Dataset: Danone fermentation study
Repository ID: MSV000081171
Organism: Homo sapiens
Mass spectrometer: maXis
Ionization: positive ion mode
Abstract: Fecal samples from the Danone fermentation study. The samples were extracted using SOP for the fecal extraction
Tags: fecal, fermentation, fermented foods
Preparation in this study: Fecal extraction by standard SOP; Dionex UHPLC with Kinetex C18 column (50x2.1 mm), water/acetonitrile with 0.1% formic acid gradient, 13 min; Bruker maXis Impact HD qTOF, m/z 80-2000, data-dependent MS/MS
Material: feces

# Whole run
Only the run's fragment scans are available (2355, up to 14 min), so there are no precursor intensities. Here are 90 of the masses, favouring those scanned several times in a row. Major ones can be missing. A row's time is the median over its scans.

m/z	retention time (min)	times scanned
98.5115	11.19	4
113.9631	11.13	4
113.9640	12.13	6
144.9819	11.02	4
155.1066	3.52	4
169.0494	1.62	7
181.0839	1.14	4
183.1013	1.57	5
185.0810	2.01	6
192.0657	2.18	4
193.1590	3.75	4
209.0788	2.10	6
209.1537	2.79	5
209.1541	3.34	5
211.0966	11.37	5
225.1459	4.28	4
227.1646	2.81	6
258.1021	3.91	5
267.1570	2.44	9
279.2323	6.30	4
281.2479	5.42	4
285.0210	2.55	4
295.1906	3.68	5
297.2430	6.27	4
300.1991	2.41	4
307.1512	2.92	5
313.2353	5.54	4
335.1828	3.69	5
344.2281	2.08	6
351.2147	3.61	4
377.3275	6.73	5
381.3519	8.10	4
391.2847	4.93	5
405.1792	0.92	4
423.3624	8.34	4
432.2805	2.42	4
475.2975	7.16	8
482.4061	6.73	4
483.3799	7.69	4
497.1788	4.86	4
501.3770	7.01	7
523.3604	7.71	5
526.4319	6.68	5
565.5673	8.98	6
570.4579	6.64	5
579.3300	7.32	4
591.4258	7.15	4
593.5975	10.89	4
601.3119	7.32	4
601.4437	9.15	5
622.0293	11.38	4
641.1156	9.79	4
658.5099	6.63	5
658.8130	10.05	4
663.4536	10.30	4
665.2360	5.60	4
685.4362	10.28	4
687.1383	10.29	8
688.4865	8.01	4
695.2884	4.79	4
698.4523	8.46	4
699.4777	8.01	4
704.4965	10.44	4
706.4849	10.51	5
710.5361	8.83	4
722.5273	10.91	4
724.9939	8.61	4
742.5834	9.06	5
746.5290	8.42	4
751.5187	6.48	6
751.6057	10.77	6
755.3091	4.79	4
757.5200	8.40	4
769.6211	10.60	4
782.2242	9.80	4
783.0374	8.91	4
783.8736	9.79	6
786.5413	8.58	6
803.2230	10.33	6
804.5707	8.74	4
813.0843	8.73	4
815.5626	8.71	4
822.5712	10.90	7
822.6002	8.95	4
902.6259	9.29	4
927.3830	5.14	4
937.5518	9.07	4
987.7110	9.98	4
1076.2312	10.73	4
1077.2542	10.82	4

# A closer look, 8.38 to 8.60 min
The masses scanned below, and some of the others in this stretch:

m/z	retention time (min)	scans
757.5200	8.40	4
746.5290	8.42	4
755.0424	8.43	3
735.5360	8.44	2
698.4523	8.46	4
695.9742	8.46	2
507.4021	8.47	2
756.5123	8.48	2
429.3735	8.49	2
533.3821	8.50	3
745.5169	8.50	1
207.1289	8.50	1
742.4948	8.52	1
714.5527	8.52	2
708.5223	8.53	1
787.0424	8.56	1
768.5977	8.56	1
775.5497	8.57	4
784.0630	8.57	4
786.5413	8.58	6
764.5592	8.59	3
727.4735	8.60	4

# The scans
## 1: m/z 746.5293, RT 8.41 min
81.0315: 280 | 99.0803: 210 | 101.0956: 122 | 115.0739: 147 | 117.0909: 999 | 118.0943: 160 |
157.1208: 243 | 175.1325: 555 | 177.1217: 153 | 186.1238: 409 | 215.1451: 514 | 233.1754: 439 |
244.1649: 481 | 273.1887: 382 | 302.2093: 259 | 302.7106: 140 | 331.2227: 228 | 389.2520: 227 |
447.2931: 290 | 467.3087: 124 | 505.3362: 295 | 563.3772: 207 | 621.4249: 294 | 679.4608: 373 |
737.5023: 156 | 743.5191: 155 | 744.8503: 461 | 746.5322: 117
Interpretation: Small ions: 117.0909 C6H13O2+, 99.0803 C6H11O+. No formula scored well. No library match.

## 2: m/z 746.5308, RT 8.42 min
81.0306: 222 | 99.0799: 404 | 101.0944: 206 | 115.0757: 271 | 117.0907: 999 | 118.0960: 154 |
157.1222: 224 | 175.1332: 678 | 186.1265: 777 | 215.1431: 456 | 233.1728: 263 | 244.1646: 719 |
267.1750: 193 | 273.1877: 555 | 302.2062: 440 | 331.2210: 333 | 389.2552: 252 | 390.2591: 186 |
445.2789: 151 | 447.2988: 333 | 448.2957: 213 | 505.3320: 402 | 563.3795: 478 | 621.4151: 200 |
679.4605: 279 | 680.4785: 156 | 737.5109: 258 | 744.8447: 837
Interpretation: Small ions: 157.1222 C9H17O2+, 117.0907 C6H13O2+, 115.0757 C6H11O2+. No formula scored well. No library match.

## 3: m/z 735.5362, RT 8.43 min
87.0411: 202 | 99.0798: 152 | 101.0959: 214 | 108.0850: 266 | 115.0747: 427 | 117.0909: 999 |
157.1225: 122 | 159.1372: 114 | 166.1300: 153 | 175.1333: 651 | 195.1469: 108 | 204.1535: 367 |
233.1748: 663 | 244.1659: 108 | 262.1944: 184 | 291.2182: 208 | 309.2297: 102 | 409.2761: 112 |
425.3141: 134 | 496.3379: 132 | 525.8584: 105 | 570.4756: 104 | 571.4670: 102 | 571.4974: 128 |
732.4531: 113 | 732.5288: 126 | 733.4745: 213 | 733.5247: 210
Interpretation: Small ions: 157.1225 C9H17O2+, 117.0909 C6H13O2+, 101.0959 C6H13O+. No formula scored well. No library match.

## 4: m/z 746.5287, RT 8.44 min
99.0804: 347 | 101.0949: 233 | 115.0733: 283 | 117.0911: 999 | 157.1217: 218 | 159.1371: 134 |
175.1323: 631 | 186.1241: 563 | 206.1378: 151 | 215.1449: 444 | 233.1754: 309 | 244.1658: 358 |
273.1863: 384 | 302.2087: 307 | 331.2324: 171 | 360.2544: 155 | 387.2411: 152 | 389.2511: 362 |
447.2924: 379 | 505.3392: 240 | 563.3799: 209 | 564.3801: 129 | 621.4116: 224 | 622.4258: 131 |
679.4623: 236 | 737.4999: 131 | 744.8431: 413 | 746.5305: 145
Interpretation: Small ions: 117.0911 C6H13O2+, 99.0804 C6H11O+. No formula scored well. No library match.

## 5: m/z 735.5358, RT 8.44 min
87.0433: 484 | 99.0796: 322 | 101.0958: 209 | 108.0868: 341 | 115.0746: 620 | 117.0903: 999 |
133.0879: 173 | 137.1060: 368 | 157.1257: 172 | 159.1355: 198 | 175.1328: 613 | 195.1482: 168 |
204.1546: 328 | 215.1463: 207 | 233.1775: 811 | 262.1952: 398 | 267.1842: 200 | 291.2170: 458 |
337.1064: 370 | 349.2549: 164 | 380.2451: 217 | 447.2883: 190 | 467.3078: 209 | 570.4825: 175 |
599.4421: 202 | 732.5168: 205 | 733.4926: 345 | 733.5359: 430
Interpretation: Small ions: 101.0958 C6H13O+, 87.0433 C4H7O2+. No formula scored well. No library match.

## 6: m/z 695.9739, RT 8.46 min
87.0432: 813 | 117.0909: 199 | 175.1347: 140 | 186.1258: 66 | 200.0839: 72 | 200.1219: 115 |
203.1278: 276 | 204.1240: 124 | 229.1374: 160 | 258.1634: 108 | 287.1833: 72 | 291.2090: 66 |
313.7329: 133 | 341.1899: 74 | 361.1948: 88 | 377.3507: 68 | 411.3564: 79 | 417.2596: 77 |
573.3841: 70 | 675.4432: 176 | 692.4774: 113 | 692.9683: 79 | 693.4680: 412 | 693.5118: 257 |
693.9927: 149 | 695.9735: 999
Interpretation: Small ions: 117.0909 C6H13O2+, 87.0432 C4H7O2+. No formula scored well. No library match.

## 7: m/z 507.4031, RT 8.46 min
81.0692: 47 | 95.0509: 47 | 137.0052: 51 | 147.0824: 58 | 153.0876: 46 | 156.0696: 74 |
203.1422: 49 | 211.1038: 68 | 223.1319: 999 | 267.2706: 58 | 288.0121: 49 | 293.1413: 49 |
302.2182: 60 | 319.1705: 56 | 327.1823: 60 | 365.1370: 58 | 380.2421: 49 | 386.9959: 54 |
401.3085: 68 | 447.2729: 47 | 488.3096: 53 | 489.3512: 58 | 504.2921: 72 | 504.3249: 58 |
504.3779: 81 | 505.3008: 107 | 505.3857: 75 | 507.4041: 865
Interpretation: C29H56NaO5+; most likely C29H56O5 as [M+Na]+. No structure assigned. A better scan would help confirm this. Estimated probability 0.79.
Annotated peaks: 81.0692 = C6H9+ | 153.0876 = C7H14NaO2+ | 203.1422 = C14H19O+ | 223.1319 = C13H19O3+ | 507.4041 = precursor

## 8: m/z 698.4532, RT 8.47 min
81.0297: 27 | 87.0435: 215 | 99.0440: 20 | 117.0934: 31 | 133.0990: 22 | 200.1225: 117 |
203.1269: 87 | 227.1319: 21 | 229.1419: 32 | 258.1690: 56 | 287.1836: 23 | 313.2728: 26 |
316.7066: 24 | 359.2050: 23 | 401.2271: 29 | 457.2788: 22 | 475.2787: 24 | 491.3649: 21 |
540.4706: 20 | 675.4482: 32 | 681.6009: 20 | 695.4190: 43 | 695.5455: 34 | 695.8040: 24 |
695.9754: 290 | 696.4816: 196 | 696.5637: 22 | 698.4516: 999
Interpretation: Small ions: 99.0440 C5H7O2+, 87.0435 C4H7O2+. No formula scored well. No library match.

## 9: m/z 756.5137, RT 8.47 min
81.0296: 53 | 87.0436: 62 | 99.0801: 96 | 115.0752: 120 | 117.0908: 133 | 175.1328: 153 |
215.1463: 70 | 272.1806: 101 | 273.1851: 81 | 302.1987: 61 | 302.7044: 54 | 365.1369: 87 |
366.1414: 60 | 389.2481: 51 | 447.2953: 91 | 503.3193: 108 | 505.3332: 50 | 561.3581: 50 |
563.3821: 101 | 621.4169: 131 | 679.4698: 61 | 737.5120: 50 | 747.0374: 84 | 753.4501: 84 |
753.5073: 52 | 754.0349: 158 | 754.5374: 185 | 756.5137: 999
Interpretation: Best ion formula, uncertain: C41H75NO9P+. A better scan would help confirm this.

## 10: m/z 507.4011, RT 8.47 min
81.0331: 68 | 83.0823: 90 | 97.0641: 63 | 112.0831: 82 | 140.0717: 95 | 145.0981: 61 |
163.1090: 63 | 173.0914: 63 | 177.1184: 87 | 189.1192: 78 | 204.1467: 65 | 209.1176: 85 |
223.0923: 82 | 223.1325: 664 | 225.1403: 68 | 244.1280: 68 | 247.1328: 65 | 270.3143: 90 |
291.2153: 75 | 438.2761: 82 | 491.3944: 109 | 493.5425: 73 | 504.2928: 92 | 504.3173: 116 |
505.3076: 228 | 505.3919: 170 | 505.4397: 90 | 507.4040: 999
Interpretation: Best ion formula, uncertain: C29H56NaO5+. A better scan would help confirm this.

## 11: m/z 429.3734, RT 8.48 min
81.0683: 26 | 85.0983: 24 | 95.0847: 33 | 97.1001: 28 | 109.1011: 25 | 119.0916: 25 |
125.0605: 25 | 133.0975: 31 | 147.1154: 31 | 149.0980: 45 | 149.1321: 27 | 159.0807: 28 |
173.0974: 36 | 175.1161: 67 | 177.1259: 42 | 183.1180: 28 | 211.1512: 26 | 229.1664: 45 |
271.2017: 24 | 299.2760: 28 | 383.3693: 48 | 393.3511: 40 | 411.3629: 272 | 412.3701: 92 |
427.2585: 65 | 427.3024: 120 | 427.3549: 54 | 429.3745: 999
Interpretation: Ion formula C29H49O2+; adduct and structure open.

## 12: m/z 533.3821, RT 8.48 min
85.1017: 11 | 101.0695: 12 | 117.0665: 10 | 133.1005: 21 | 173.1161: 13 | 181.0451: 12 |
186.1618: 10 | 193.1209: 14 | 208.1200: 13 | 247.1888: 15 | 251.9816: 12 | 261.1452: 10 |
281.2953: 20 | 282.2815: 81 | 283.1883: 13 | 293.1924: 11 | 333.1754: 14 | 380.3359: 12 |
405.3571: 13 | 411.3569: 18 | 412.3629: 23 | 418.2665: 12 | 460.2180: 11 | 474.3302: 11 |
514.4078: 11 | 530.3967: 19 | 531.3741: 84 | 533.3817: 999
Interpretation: Small ions: 133.1005 C10H13+, 85.1017 C6H13+. No formula scored well. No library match.

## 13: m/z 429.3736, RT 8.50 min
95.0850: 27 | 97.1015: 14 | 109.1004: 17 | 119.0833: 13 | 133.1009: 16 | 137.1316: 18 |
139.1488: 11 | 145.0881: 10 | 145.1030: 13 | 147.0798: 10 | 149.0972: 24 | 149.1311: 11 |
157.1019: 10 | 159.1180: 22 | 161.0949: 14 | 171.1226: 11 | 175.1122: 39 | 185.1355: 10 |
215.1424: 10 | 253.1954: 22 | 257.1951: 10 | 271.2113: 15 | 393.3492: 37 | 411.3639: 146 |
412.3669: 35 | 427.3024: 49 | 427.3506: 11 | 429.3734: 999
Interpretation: Best ion formula, uncertain: C29H49O2+.

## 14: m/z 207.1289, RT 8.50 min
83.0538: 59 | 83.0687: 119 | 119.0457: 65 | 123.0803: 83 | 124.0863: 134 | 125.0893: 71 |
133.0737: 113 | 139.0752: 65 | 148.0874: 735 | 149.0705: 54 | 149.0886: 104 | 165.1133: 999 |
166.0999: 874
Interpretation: No formula scored well. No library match.

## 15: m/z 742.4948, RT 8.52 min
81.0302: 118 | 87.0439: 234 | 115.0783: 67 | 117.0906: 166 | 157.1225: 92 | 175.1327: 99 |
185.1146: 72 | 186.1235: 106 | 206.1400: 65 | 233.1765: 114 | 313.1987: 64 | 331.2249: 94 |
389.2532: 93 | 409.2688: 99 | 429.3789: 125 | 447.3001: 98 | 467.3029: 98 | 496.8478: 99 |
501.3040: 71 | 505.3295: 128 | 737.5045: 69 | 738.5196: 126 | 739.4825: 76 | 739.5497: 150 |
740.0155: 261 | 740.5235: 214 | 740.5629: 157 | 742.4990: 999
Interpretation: Small ions: 157.1225 C9H17O2+, 87.0439 C4H7O2+. No formula scored well. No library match.

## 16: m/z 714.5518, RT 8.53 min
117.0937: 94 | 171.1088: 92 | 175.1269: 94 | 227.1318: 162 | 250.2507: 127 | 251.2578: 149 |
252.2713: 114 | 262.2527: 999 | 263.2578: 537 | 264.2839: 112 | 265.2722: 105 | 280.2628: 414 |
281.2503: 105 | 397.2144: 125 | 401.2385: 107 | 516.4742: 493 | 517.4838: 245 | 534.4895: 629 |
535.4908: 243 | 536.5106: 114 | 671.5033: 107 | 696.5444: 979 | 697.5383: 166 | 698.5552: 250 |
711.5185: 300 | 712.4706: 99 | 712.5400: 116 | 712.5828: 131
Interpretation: Ion formula C40H76NO9+; adduct and structure open. A better scan would help confirm this.

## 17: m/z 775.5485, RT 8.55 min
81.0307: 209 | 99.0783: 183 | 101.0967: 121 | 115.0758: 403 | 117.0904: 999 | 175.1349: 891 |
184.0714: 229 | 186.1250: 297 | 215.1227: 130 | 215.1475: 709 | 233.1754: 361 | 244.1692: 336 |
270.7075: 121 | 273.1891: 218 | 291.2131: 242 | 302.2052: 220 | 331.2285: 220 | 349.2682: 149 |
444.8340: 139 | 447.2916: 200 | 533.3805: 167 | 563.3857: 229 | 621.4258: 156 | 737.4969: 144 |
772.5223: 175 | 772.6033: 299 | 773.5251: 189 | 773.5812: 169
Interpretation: Small ions: 115.0758 C6H11O2+. No formula scored well. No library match.

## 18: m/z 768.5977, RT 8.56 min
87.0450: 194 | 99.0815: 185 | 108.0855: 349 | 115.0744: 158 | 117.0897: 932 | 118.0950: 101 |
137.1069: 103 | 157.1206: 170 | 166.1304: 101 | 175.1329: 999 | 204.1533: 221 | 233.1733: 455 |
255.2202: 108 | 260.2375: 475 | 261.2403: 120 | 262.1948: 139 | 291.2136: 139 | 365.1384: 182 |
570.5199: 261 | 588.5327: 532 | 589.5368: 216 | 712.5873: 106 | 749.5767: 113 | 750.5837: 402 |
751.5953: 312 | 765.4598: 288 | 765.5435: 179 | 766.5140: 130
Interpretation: A weak lead: HexCer 38:3;O3, C44H81NO9, [M+H]+.

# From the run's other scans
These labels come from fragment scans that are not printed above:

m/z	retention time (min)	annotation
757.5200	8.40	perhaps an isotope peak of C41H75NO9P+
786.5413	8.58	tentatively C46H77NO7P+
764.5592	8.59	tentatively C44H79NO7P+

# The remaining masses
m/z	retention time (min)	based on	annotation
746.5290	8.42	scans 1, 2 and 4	not assigned
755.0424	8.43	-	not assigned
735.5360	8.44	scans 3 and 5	not assigned
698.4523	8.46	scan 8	not assigned
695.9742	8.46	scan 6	not assigned
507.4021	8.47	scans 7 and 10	probably C29H56O5 [M+Na]+
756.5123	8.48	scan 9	tentatively C41H75NO9P+
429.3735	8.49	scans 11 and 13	probably C29H49O2+
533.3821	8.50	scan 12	not assigned
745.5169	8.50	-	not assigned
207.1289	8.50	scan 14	not assigned
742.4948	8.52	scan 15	not assigned
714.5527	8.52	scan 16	probably C40H76NO9+
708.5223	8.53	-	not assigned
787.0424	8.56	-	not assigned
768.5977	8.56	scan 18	tentatively HexCer 38:3;O3, C44H81NO9 [M+H]+
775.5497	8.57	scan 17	not assigned
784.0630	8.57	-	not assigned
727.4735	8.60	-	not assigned